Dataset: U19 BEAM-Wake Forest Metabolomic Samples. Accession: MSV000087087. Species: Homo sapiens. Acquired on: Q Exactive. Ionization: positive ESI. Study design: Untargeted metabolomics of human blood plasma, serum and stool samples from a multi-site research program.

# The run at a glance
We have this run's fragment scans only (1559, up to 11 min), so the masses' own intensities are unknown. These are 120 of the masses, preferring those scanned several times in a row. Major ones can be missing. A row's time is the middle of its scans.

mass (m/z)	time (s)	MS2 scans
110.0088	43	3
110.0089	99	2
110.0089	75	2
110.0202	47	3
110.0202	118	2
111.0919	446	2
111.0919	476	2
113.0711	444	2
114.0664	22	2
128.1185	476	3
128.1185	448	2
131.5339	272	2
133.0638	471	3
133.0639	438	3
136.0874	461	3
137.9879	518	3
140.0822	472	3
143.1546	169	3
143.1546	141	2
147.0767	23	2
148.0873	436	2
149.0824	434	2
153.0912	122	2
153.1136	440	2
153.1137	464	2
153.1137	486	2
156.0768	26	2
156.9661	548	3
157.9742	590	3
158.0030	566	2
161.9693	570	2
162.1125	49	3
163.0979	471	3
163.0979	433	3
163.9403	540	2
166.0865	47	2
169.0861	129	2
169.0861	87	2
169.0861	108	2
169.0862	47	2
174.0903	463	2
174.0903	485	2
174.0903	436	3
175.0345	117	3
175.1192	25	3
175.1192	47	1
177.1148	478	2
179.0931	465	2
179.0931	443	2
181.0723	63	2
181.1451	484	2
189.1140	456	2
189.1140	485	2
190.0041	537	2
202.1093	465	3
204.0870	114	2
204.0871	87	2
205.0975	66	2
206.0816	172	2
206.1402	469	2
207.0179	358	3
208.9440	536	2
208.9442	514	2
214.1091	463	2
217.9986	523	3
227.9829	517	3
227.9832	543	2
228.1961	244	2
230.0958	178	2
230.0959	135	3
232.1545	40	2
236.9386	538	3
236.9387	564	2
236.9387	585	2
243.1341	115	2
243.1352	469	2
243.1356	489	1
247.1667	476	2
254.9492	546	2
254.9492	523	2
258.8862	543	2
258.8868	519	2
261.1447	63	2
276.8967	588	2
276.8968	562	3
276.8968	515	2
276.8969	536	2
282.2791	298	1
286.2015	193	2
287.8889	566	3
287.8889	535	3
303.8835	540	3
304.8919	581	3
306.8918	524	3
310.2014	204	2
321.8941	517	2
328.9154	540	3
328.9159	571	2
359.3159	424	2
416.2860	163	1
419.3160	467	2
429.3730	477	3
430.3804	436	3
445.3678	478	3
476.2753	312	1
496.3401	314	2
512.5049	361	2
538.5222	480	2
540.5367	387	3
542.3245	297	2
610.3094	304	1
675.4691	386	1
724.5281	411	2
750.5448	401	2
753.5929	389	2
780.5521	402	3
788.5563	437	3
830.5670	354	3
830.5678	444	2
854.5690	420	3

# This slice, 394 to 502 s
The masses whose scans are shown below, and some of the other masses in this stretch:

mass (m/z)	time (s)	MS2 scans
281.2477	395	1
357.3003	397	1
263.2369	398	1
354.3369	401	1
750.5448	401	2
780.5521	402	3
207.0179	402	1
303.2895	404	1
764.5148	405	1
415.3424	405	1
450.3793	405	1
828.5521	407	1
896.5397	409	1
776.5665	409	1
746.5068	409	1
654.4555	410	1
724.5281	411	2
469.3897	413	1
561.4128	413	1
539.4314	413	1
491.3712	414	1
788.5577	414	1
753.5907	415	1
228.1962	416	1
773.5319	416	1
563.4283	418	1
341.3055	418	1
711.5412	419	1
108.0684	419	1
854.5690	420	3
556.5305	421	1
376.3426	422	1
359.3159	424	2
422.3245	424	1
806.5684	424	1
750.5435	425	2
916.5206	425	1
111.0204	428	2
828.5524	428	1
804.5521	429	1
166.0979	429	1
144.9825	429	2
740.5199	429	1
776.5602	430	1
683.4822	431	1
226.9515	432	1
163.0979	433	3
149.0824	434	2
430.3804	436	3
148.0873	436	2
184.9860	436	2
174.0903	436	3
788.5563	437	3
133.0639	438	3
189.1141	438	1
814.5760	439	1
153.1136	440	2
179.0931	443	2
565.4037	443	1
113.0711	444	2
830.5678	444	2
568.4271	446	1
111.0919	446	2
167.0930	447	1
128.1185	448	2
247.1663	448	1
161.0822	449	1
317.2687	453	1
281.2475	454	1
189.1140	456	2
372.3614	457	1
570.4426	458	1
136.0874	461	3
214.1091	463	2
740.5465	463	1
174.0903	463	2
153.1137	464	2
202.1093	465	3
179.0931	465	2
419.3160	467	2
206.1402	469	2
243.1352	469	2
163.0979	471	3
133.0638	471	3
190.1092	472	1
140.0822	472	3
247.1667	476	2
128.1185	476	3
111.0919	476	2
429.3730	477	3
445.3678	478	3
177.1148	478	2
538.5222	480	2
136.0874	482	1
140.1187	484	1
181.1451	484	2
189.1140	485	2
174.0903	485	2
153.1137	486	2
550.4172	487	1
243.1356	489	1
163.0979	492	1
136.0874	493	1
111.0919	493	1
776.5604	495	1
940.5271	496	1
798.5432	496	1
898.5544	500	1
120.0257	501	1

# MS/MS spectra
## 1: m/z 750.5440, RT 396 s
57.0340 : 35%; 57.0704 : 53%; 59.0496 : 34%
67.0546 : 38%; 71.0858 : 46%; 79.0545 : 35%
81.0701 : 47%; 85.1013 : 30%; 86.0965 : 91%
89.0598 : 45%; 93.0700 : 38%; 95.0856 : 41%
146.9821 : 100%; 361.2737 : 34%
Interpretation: Ion formula C43H77NO7P+; adduct and structure open. (p = 0.92). Likely class: Glycerophospholipids.
Fragment ions:
- 57.0340 C3H5O+
- 57.0704 C4H9+
- 59.0496 C3H7O+
- 67.0546 C5H7+
- 71.0858 C5H11+
- 79.0545 C6H7+
- 81.0701 C6H9+
- 85.1013 C6H13+
- 86.0965 C5H12N+
- 93.0700 C7H9+
- 95.0856 C7H11+
- 361.2737 C23H37O3+

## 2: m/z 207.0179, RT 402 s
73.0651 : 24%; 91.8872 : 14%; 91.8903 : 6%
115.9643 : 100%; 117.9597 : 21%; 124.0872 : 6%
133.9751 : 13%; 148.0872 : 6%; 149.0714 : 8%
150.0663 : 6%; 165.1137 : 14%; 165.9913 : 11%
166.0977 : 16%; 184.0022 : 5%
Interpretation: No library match. Formula: undetermined.

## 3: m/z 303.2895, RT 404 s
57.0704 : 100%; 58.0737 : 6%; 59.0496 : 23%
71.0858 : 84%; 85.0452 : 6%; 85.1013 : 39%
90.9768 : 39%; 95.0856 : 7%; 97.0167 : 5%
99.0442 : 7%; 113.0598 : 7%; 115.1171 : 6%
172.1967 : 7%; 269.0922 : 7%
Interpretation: Tentatively 1-(1-dodecoxypropan-2-yloxy)propan-2-ol, CCCCCCCCCCCCOCC(C)OCC(C)O or a related isomer (C18H38O3, [M+H]+). (p = 0.53). Likely class: Organooxygen compounds.
Fragment ions:
- 57.0704 C4H9+
- 59.0496 C3H7O+
- 71.0858 C5H11+
- 85.1013 C6H13+
- 95.0856 C7H11+

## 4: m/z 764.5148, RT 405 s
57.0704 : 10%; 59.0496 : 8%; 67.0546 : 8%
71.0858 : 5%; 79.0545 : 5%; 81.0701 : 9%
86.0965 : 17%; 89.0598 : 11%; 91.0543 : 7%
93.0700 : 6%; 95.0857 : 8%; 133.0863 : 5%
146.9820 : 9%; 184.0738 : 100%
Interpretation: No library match. Formula: undetermined. Small ions: 95.0857 C7H11+, 93.0700 C7H9+, 91.0543 C7H7+, 89.0598 C4H9O2+, 86.0965 C5H12N+, 81.0701 C6H9+, 79.0545 C6H7+, 71.0858 C5H11+, 67.0546 C5H7+, 59.0496 C3H7O+, 57.0704 C4H9+.

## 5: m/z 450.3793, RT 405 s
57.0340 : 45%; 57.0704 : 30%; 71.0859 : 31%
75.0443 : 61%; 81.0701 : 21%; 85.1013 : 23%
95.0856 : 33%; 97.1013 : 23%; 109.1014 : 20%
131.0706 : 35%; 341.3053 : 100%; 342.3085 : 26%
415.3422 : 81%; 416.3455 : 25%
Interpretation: Tentatively 3-(2,3-Dihydroxypropoxy)-2-hydroxypropyl stearate, CCCCCCCCCCCCCCCCCC(=O)OCC(O)COCC(O)CO or a related isomer (C24H48O6, [M+NH4]+). (p = 0.53). Likely class: Glycerolipids.
Fragment ions:
- 57.0340 C3H5O+
- 57.0704 C4H9+
- 71.0859 C5H11+
- 75.0443 C3H7O2+
- 81.0701 C6H9+
- 85.1013 C6H13+
- 95.0856 C7H11+
- 97.1013 C7H13+
- 109.1014 C8H13+
- 131.0706 C6H11O3+
- 341.3053 C21H41O3+
- 415.3422 C24H47O5+ (loss of H2O + NH3)

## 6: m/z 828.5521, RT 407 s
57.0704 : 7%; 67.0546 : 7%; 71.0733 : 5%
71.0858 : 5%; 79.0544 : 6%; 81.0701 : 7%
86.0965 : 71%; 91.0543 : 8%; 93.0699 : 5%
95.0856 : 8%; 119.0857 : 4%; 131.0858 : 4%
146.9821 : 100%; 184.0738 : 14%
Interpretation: C46H80NNaO8P+; most likely C46H80NO8P as [M+Na]+. No structure assigned. (p = 0.82). Likely class: Glycerophospholipids.
Fragment ions:
- 57.0704 C4H9+
- 67.0546 C5H7+
- 71.0858 C5H11+
- 79.0544 C6H7+
- 81.0701 C6H9+
- 86.0965 C5H12N+
- 91.0543 C7H7+
- 93.0699 C7H9+
- 95.0856 C7H11+
- 119.0857 C9H11+
- 146.9821 C2H5NaO4P+

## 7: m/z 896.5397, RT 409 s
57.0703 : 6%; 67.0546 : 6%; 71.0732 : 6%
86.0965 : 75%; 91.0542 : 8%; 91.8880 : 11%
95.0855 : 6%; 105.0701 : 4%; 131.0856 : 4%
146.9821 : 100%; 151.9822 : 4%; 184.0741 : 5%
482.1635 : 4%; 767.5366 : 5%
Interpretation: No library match. Formula: undetermined. Small ions: 95.0855 C7H11+, 91.0542 C7H7+, 86.0965 C5H12N+, 67.0546 C5H7+, 57.0703 C4H9+.

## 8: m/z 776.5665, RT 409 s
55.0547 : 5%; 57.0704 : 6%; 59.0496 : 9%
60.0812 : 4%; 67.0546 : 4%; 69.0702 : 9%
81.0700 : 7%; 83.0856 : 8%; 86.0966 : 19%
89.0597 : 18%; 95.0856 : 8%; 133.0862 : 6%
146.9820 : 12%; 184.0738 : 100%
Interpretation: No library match. Formula: undetermined. Small ions: 133.0862 C6H13O3+, 95.0856 C7H11+, 89.0597 C4H9O2+, 86.0966 C5H12N+, 83.0856 C6H11+, 81.0700 C6H9+, 69.0702 C5H9+, 59.0496 C3H7O+, 57.0704 C4H9+. Commonly read as 89.0597 (polyethylene glycol unit), though other structures fit.

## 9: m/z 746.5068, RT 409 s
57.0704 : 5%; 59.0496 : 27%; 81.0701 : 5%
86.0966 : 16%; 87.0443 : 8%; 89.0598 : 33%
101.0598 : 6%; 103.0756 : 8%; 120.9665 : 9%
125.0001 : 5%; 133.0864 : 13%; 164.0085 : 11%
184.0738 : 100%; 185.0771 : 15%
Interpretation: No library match. Ranked ion formulas (unconfirmed): C36H74N3NaO9P+, score 0.44. Small ions: 133.0864 C6H13O3+, 103.0756 C5H11O2+, 101.0598 C5H9O2+, 89.0598 C4H9O2+, 87.0443 C4H7O2+, 86.0966 C5H12N+, 81.0701 C6H9+, 59.0496 C3H7O+, 57.0704 C4H9+. Commonly read as 89.0598 (polyethylene glycol unit), though other structures fit.

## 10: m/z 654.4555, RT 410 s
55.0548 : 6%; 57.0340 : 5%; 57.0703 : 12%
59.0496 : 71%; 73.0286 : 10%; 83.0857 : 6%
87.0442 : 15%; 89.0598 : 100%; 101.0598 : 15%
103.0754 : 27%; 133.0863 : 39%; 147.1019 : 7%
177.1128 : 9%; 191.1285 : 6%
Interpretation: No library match. Ranked ion formulas (unconfirmed): C34H65NNaO9+, score 0.10. Small ions: 147.1019 C7H15O3+, 133.0863 C6H13O3+, 103.0754 C5H11O2+, 101.0598 C5H9O2+, 89.0598 C4H9O2+, 87.0442 C4H7O2+, 83.0857 C6H11+, 73.0286 C3H5O2+, 59.0496 C3H7O+, 57.0703 C4H9+, 57.0340 C3H5O+, 55.0548 C4H7+. Commonly read as 133.0863 (polyethylene glycol unit), 89.0598 (polyethylene glycol unit), though other structures fit.

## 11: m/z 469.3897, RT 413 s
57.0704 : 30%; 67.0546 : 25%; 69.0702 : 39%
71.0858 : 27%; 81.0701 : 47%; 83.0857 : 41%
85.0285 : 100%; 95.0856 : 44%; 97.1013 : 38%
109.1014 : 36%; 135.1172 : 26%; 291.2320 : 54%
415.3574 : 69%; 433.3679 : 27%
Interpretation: Best ion formula, uncertain: C28H53O5+. This ion alone may not settle the call. (p = 0.66).
Fragment ions:
- 57.0704 C4H9+
- 67.0546 C5H7+
- 69.0702 C5H9+
- 71.0858 C5H11+
- 81.0701 C6H9+
- 83.0857 C6H11+
- 85.0285 C4H5O2+
- 95.0856 C7H11+
- 97.1013 C7H13+
- 109.1014 C8H13+
- 135.1172 C10H15+
- 415.3574 C28H47O2+ (loss of 3 H2O)
- 433.3679 C28H49O3+ (loss of 2 H2O)

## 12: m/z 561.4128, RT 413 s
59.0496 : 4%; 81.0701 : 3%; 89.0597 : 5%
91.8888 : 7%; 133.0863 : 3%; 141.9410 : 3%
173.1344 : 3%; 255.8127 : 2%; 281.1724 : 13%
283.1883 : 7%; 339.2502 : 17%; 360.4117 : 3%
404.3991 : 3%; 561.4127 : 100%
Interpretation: Best ion formula, uncertain: C32H58NaO6+. A better scan would help confirm this. (p = 0.74).
Fragment ions:
- 59.0496 C3H7O+
- 81.0701 C6H9+
- 281.1724 C14H26NaO4+
- 283.1883 C14H28NaO4+
- 339.2502 C18H36NaO4+
- 561.4127 C32H58NaO6+ precursor

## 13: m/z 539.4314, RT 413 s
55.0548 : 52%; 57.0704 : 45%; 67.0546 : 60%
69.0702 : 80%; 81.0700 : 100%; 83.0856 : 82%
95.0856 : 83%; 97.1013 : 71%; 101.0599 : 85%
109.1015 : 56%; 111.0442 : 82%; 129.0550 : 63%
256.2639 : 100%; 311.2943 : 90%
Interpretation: Best ion formula, uncertain: C32H59O6+. This ion alone may not settle the call. (p = 0.69).
Fragment ions:
- 55.0548 C4H7+
- 57.0704 C4H9+
- 67.0546 C5H7+
- 69.0702 C5H9+
- 81.0700 C6H9+
- 83.0856 C6H11+
- 95.0856 C7H11+
- 97.1013 C7H13+
- 101.0599 C5H9O2+
- 109.1015 C8H13+
- 111.0442 C6H7O2+
- 129.0550 C6H9O3+
- 311.2943 C20H39O2+

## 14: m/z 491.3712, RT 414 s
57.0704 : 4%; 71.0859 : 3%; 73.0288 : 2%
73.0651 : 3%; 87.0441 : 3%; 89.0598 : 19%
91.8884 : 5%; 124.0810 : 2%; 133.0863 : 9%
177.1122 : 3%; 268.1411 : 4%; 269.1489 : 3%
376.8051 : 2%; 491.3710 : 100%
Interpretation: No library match. Formula: undetermined. Small ions: 133.0863 C6H13O3+, 89.0598 C4H9O2+, 87.0441 C4H7O2+, 73.0651 C4H9O+, 73.0288 C3H5O2+, 71.0859 C5H11+, 57.0704 C4H9+. Commonly read as 133.0863 (polyethylene glycol unit), 89.0598 (polyethylene glycol unit), though other structures fit.

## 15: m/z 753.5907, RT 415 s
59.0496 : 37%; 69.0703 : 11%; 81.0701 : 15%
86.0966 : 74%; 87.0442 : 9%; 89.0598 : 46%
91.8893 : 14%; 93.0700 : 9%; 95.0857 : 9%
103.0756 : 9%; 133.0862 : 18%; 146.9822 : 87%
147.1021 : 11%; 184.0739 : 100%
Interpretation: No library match. Formula: undetermined. Small ions: 147.1021 C7H15O3+, 133.0862 C6H13O3+, 103.0756 C5H11O2+, 95.0857 C7H11+, 93.0700 C7H9+, 89.0598 C4H9O2+, 87.0442 C4H7O2+, 86.0966 C5H12N+, 81.0701 C6H9+, 69.0703 C5H9+, 59.0496 C3H7O+. Commonly read as 133.0862 (polyethylene glycol unit), 89.0598 (polyethylene glycol unit), though other structures fit.

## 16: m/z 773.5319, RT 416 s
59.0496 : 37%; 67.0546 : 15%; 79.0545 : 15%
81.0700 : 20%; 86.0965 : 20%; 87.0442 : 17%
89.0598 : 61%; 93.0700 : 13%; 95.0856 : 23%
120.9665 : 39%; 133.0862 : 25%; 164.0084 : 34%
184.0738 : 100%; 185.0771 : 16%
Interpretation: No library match. Formula: undetermined. Small ions: 133.0862 C6H13O3+, 95.0856 C7H11+, 93.0700 C7H9+, 89.0598 C4H9O2+, 87.0442 C4H7O2+, 86.0965 C5H12N+, 81.0700 C6H9+, 79.0545 C6H7+, 67.0546 C5H7+, 59.0496 C3H7O+. Commonly read as 133.0862 (polyethylene glycol unit), 89.0598 (polyethylene glycol unit), though other structures fit.

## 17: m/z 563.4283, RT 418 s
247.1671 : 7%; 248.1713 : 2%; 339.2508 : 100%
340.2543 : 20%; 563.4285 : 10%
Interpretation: Best ion formula, uncertain: C32H60NaO6+. (p = 0.59).
Fragment ions:
- 247.1671 C14H24NaO2+
- 339.2508 C18H36NaO4+
- 563.4285 C32H60NaO6+ precursor

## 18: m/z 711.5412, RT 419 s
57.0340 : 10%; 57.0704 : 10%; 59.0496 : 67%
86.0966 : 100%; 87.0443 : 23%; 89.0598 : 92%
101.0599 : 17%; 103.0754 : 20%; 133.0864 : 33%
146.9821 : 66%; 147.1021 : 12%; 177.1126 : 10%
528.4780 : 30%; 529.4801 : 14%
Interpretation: Tentatively the lipid SM 33:1;O2 (C38H77N2O6P, [M+Na]+). (p = 0.54).
Fragment ions:
- 57.0340 C3H5O+
- 57.0704 C4H9+
- 59.0496 C3H7O+
- 86.0966 C5H12N+
- 87.0443 C4H7O2+
- 101.0599 C5H9O2+
- 103.0754 C5H11O2+
- 146.9821 C2H5NaO4P+
- 147.1021 C7H15O3+
- 528.4780 C35H62NO2+

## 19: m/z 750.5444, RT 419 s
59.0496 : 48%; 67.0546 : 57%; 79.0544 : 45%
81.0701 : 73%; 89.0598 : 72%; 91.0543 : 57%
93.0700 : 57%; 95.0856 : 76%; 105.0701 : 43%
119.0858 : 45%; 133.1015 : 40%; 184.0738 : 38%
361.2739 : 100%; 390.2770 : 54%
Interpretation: Best ion formula, uncertain: C43H77NO7P+. (p = 0.58).
Fragment ions:
- 59.0496 C3H7O+
- 67.0546 C5H7+
- 79.0544 C6H7+
- 81.0701 C6H9+
- 91.0543 C7H7+
- 93.0700 C7H9+
- 95.0856 C7H11+
- 105.0701 C8H9+
- 119.0858 C9H11+
- 133.1015 C10H13+
- 184.0738 C5H15NO4P+
- 361.2739 C23H37O3+
- 390.2770 C20H41NO4P+

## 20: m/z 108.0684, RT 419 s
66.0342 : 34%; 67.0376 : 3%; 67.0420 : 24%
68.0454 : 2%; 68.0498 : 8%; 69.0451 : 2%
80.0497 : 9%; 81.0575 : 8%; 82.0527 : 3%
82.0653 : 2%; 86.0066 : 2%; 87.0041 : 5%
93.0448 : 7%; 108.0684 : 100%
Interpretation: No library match. Formula: undetermined. Losses from the precursor: HCN to 81.0575. Small ions: 93.0448 C5H5N2+, 80.0497 C5H6N+, 69.0451 C3H5N2+, 68.0498 C4H6N+, 66.0342 C4H4N+.

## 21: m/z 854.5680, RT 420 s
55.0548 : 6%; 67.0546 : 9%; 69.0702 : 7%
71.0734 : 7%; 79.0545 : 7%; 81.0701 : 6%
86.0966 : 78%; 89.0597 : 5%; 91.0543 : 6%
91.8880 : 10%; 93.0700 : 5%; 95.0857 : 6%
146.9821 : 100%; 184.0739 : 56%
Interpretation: C48H82NNaO8P+; most likely C48H82NO8P as [M+Na]+. No structure assigned. (p = 0.78).
Fragment ions:
- 55.0548 C4H7+
- 67.0546 C5H7+
- 69.0702 C5H9+
- 79.0545 C6H7+
- 81.0701 C6H9+
- 86.0966 C5H12N+
- 91.0543 C7H7+
- 93.0700 C7H9+
- 95.0857 C7H11+
- 146.9821 C2H5NaO4P+

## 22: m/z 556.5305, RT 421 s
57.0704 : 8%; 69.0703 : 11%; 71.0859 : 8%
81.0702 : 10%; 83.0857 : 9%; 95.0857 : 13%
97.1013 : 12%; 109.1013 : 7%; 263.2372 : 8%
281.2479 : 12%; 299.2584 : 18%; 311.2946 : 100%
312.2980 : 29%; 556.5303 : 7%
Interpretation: Best ion formula, uncertain: C34H70NO4+. This ion alone may not settle the call. (p = 0.62).
Fragment ions:
- 57.0704 C4H9+
- 69.0703 C5H9+
- 71.0859 C5H11+
- 81.0702 C6H9+
- 83.0857 C6H11+
- 95.0857 C7H11+
- 97.1013 C7H13+
- 109.1013 C8H13+
- 263.2372 C18H31O+
- 281.2479 C18H33O2+
- 299.2584 C18H35O3+
- 311.2946 C20H39O2+
- 556.5303 C34H70NO4+ precursor

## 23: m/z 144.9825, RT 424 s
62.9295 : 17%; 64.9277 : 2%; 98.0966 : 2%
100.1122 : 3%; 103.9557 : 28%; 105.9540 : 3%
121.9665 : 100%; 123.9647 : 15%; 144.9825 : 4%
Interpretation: Likely inorganic or metal-containing ion. (p = 0.80)

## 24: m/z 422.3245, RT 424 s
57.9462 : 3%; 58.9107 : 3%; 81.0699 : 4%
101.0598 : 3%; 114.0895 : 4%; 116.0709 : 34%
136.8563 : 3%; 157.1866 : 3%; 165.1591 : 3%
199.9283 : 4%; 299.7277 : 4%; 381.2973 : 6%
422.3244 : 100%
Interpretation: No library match. Formula: undetermined. Small ions: 116.0709 C5H10NO2+, 101.0598 C5H9O2+, 81.0699 C6H9+.

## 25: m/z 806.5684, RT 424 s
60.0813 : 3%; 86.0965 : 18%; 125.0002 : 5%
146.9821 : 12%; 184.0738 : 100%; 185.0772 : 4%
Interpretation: [M+H]+ of PC 38:6, C46H80NO8P. (p = 0.97).
Fragment ions:
- 86.0965 C5H12N+
- 125.0002 C2H6O4P+
- 184.0738 C5H15NO4P+

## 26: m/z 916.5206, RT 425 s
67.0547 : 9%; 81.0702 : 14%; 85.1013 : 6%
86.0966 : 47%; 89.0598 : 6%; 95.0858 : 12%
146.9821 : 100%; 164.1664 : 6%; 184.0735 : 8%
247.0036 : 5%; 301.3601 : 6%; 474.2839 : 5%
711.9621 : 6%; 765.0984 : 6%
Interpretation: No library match. Formula: undetermined. Small ions: 95.0858 C7H11+, 89.0598 C4H9O2+, 86.0966 C5H12N+, 85.1013 C6H13+, 81.0702 C6H9+, 67.0547 C5H7+.

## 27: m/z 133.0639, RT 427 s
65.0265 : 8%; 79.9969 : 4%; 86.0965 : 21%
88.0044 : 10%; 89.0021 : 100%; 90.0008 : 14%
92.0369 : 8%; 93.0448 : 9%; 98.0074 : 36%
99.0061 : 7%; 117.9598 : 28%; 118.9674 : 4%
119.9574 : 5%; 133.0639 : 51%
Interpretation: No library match. Formula: undetermined. Small ions: 93.0448 C5H5N2+, 86.0965 C5H12N+. Commonly read as 86.0965 (leucine or isoleucine immonium), though other structures fit.

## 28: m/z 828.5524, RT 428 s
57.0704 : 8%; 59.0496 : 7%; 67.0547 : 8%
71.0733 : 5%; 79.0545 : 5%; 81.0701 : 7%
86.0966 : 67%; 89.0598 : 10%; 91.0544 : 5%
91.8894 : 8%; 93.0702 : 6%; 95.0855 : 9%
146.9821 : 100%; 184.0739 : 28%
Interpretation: Appears at about the same time as scan 25, and together they fit one molecule, C46H80NO8P, as [M+H]+ there and [M+Na]+ here. Tentatively the lipid PC 38:6 (C46H80NO8P, [M+Na]+). (p = 0.57).
Fragment ions:
- 57.0704 C4H9+
- 59.0496 C3H7O+
- 67.0547 C5H7+
- 79.0545 C6H7+
- 81.0701 C6H9+
- 86.0966 C5H12N+
- 91.0544 C7H7+
- 93.0702 C7H9+
- 95.0855 C7H11+
- 146.9821 C2H5NaO4P+

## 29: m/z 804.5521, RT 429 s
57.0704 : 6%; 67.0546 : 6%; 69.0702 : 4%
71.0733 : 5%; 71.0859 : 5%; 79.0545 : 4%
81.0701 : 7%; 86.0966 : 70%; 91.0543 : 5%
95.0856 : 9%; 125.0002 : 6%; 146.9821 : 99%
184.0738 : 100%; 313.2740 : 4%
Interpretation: Best ion formula, uncertain: C44H80NNaO8P+. (p = 0.88).
Fragment ions:
- 57.0704 C4H9+
- 67.0546 C5H7+
- 71.0859 C5H11+
- 81.0701 C6H9+
- 86.0966 C5H12N+
- 91.0543 C7H7+
- 95.0856 C7H11+
- 146.9821 C2H5NaO4P+

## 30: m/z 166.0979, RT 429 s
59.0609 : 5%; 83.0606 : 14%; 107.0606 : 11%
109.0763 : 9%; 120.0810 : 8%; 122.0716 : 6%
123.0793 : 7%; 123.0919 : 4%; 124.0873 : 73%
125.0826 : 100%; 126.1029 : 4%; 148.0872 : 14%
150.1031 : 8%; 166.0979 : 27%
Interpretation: C8H12N3O+; most likely C8H11N3O as [M+H]+. No structure assigned. (p = 0.87).
Possible structures for C8H11N3O [M+H]+ (probability):
- N-(2,5-dimethylpyrimidin-4-yl)acetamide, CC(=O)Nc1nc(C)ncc1C (in silico), p=0.09
- CC(=O)Nc1cnc(C)nc1C (in silico), p=0.04
- CC(=O)Nc1nc(C)cnc1C (in silico), p=0.04
- not listed, p=0.83
Fragment ions:
- 59.0609 C2H7N2+
- 83.0606 C4H7N2+ (loss of C4H5NO)
- 107.0606 C6H7N2+ (loss of C2H5NO)
- 109.0763 C6H9N2+ (loss of C2H3NO)
- 122.0716 C6H8N3+ (loss of C2H4O)
- 123.0919 C7H11N2+ (loss of HNCO)
- 124.0873 C6H10N3+ (loss of C2H2O)
- 148.0872 C8H10N3+ (loss of H2O)
- 166.0979 C8H12N3O+ precursor

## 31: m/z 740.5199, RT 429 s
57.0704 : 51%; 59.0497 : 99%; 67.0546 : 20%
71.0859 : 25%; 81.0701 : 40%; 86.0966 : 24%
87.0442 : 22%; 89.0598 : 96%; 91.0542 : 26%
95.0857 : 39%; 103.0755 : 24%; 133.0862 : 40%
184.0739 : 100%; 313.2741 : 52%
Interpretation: Best ion formula, uncertain: C41H75NO8P+. A better scan would help confirm this. (p = 0.63).
Fragment ions:
- 57.0704 C4H9+
- 59.0497 C3H7O+
- 67.0546 C5H7+
- 71.0859 C5H11+
- 81.0701 C6H9+
- 86.0966 C5H12N+
- 87.0442 C4H7O2+
- 91.0542 C7H7+
- 95.0857 C7H11+
- 103.0755 C5H11O2+
- 184.0739 C5H15NO4P+
- 313.2741 C19H37O3+

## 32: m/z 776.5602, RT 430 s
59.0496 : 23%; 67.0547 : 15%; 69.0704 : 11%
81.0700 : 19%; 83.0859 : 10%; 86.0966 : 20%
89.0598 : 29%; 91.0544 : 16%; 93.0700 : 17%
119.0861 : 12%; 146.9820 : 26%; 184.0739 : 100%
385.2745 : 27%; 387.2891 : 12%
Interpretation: Best ion formula, uncertain: C45H79NO7P+. (p = 0.80). Likely class: Glycerophospholipids.
Fragment ions:
- 59.0496 C3H7O+
- 67.0547 C5H7+
- 69.0704 C5H9+
- 81.0700 C6H9+
- 83.0859 C6H11+
- 86.0966 C5H12N+
- 91.0544 C7H7+
- 93.0700 C7H9+
- 119.0861 C9H11+
- 184.0739 C5H15NO4P+
- 385.2745 C25H37O3+
- 387.2891 C25H39O3+

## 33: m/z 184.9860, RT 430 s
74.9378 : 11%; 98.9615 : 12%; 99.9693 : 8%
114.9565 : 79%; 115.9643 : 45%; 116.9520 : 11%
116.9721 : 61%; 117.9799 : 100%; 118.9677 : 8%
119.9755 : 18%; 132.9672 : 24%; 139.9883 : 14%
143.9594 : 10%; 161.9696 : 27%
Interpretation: Likely inorganic or metal-containing ion. (p = 0.80)

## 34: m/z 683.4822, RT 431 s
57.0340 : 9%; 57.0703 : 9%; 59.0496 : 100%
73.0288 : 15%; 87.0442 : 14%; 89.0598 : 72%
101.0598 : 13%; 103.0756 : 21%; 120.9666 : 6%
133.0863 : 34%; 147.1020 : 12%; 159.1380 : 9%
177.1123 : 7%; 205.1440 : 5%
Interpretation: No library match. Formula: undetermined. Small ions: 159.1380 C9H19O2+, 147.1020 C7H15O3+, 133.0863 C6H13O3+, 103.0756 C5H11O2+, 101.0598 C5H9O2+, 89.0598 C4H9O2+, 87.0442 C4H7O2+, 73.0288 C3H5O2+, 59.0496 C3H7O+, 57.0703 C4H9+, 57.0340 C3H5O+. Commonly read as 133.0863 (polyethylene glycol unit), 89.0598 (polyethylene glycol unit), though other structures fit.

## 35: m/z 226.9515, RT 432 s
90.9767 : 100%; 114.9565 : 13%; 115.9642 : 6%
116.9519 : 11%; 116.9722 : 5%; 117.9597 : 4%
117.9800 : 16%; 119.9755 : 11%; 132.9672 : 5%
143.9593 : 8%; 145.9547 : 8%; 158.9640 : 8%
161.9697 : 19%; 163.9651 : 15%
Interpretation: Likely salt cluster ion. (p = 0.80)

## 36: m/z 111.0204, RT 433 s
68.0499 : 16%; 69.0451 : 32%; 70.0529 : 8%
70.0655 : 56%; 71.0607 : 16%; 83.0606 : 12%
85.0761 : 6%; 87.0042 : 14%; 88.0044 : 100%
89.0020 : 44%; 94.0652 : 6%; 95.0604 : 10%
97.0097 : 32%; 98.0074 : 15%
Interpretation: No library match. Formula: undetermined.

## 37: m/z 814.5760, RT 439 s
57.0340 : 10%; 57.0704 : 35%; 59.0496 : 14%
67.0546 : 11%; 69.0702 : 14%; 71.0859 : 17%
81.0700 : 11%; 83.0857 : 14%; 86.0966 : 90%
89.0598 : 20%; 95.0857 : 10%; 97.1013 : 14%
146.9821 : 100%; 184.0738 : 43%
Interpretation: Tentatively the lipid PC O-38:6 (C46H82NO7P, [M+Na]+). This ion alone may not settle the call. (p = 0.70).
Fragment ions:
- 57.0340 C3H5O+
- 57.0704 C4H9+
- 59.0496 C3H7O+
- 67.0546 C5H7+
- 69.0702 C5H9+
- 71.0859 C5H11+
- 81.0700 C6H9+
- 83.0857 C6H11+
- 86.0966 C5H12N+
- 95.0857 C7H11+
- 97.1013 C7H13+
- 146.9821 C2H5NaO4P+

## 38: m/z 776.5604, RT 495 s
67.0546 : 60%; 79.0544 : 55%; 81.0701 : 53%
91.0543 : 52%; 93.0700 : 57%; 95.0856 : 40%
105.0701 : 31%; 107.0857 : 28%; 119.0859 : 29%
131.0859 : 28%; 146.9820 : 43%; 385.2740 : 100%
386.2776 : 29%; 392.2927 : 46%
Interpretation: Best ion formula, uncertain: C45H79NO7P+. (p = 0.85).
Fragment ions:
- 67.0546 C5H7+
- 79.0544 C6H7+
- 81.0701 C6H9+
- 91.0543 C7H7+
- 93.0700 C7H9+
- 95.0856 C7H11+
- 105.0701 C8H9+
- 107.0857 C8H11+
- 119.0859 C9H11+
- 131.0859 C10H11+
- 385.2740 C25H37O3+
- 392.2927 C20H43NO4P+

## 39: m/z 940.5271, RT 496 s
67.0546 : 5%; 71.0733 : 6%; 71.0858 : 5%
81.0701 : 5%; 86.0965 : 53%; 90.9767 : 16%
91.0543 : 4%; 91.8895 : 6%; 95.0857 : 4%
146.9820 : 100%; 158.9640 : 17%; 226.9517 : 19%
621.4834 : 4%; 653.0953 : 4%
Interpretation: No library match. Formula: undetermined. Small ions: 86.0965 C5H12N+, 67.0546 C5H7+. Commonly read as 86.0965 (leucine or isoleucine immonium), though other structures fit.

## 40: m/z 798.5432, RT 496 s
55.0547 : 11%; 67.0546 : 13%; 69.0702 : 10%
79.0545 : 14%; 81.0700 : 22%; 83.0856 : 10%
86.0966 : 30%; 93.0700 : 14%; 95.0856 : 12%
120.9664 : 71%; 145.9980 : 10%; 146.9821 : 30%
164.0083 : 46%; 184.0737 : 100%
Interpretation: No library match. Formula: undetermined. Small ions: 95.0856 C7H11+, 93.0700 C7H9+, 86.0966 C5H12N+, 83.0856 C6H11+, 81.0700 C6H9+, 79.0545 C6H7+, 69.0702 C5H9+, 67.0546 C5H7+, 55.0547 C4H7+.

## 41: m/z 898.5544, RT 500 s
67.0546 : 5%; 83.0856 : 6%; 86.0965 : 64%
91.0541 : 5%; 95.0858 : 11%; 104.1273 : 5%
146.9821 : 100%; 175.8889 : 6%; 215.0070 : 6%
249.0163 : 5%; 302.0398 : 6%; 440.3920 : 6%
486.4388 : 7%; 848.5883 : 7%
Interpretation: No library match. Formula: undetermined. Small ions: 95.0858 C7H11+, 91.0541 C7H7+, 86.0965 C5H12N+, 83.0856 C6H11+, 67.0546 C5H7+. Commonly read as 86.0965 (leucine or isoleucine immonium), though other structures fit.

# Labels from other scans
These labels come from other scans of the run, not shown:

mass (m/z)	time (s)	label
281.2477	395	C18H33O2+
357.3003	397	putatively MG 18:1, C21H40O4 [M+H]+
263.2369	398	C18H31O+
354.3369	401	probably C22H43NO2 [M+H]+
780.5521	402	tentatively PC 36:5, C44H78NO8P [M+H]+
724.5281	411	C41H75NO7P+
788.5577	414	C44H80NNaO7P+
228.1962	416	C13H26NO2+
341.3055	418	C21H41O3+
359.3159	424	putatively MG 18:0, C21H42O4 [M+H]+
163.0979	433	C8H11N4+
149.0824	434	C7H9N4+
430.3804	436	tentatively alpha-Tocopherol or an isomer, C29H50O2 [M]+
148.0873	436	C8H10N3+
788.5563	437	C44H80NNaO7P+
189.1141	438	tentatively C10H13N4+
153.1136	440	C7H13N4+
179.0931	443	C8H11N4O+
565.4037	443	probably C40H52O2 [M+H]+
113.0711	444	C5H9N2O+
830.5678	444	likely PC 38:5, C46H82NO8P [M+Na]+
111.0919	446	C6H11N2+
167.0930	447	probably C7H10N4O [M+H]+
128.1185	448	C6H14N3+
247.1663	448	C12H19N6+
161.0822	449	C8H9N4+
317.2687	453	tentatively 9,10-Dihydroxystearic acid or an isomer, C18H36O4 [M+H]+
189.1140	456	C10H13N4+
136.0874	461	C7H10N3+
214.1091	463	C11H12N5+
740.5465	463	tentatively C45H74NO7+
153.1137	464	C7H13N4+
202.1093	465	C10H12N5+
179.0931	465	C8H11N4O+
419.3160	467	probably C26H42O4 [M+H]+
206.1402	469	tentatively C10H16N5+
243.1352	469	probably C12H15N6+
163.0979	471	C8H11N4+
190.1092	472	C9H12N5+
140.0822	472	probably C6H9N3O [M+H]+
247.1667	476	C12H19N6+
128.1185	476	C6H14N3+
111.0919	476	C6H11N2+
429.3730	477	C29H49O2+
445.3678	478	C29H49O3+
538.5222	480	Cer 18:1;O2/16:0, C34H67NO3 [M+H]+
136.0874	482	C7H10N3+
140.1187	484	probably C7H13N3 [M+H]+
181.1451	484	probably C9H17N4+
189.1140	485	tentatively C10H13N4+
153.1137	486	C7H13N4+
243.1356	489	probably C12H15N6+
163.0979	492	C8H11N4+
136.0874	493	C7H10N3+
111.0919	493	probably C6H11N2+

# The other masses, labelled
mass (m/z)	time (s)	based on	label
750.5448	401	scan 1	C43H77NO7P+
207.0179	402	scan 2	not assigned
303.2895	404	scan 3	tentatively 1-(1-dodecoxypropan-2-yloxy)propan-2-ol or an isomer, C18H38O3 [M+H]+, usually a lab contaminant
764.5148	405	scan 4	not assigned
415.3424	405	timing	probably [M+H-H2O]+ of the molecule that gives 450.3793 (C24H48O6), usually a lab contaminant
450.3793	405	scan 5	tentatively 3-(2,3-Dihydroxypropoxy)-2-hydroxypropyl stearate or an isomer, C24H48O6 [M+NH4]+, usually a lab contaminant
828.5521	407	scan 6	probably C46H80NO8P [M+Na]+
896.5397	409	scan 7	not assigned
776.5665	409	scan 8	not assigned
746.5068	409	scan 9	not assigned
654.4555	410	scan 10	not assigned
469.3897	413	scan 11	tentatively C28H53O5+
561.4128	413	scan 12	tentatively C32H58NaO6+
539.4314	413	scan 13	tentatively C32H59O6+
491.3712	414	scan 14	not assigned
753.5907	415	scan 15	not assigned
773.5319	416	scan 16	not assigned
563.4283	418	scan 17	tentatively C32H60NaO6+
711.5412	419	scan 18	tentatively SM 33:1;O2, C38H77N2O6P [M+Na]+
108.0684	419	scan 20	not assigned
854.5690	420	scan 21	probably C48H82NO8P [M+Na]+
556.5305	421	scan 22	tentatively C34H70NO4+
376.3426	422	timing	probably [M+NH4]+ of the molecule that gives 359.3159 (putatively MG 18:0)
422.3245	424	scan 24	not assigned
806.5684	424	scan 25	PC 38:6, C46H80NO8P [M+H]+
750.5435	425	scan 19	tentatively C43H77NO7P+
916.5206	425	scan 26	not assigned
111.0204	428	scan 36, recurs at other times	not assigned (perhaps background, or a peak's tail)
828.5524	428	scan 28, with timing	probably [M+Na]+ of the molecule that gives 806.5684 (PC 38:6)
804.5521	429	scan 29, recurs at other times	tentatively C44H80NNaO8P+ (perhaps background, or a peak's tail)
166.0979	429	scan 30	probably C8H11N3O [M+H]+
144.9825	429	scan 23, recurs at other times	probably an inorganic or metal-containing ion (perhaps background, or a peak's tail)
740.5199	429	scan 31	tentatively C41H75NO8P+
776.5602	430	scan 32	tentatively C45H79NO7P+
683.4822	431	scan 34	not assigned
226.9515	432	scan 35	probably a salt cluster ion
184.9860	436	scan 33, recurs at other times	probably an inorganic or metal-containing ion (perhaps background, or a peak's tail)
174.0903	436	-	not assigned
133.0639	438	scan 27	not assigned
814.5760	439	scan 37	tentatively PC O-38:6, C46H82NO7P [M+Na]+
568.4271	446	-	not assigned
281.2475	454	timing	probably [M+H-2H2O]+ of the molecule that gives 317.2687 (tentatively 9,10-Dihydroxystearic acid or an isomer)
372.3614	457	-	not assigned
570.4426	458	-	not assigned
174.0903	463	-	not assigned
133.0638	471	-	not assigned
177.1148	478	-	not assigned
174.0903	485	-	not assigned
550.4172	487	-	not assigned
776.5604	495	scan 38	tentatively C45H79NO7P+
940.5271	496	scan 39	not assigned
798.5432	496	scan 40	not assigned
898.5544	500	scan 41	not assigned
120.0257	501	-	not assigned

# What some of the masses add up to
- At 405 s, 2 masses probably come from one molecule, tentatively 3-(2,3-Dihydroxypropoxy)-2-hydroxypropyl stearate or an isomer (C24H48O6), usually a lab contaminant: 450.3793 [M+NH4]+ and 415.3424 [M+H-H2O]+.
- At 424 s, 2 masses probably come from one molecule, putatively MG 18:0 (C21H42O4): 359.3159 [M+H]+ and 376.3426 [M+NH4]+.
- At 424 s, 2 masses probably come from one molecule, PC 38:6 (C46H80NO8P): 806.5684 [M+H]+ and 828.5524 [M+Na]+.
- At 453 s, 2 masses probably come from one molecule, tentatively 9,10-Dihydroxystearic acid or an isomer (C18H36O4): 317.2687 [M+H]+ and 281.2475 [M+H-2H2O]+.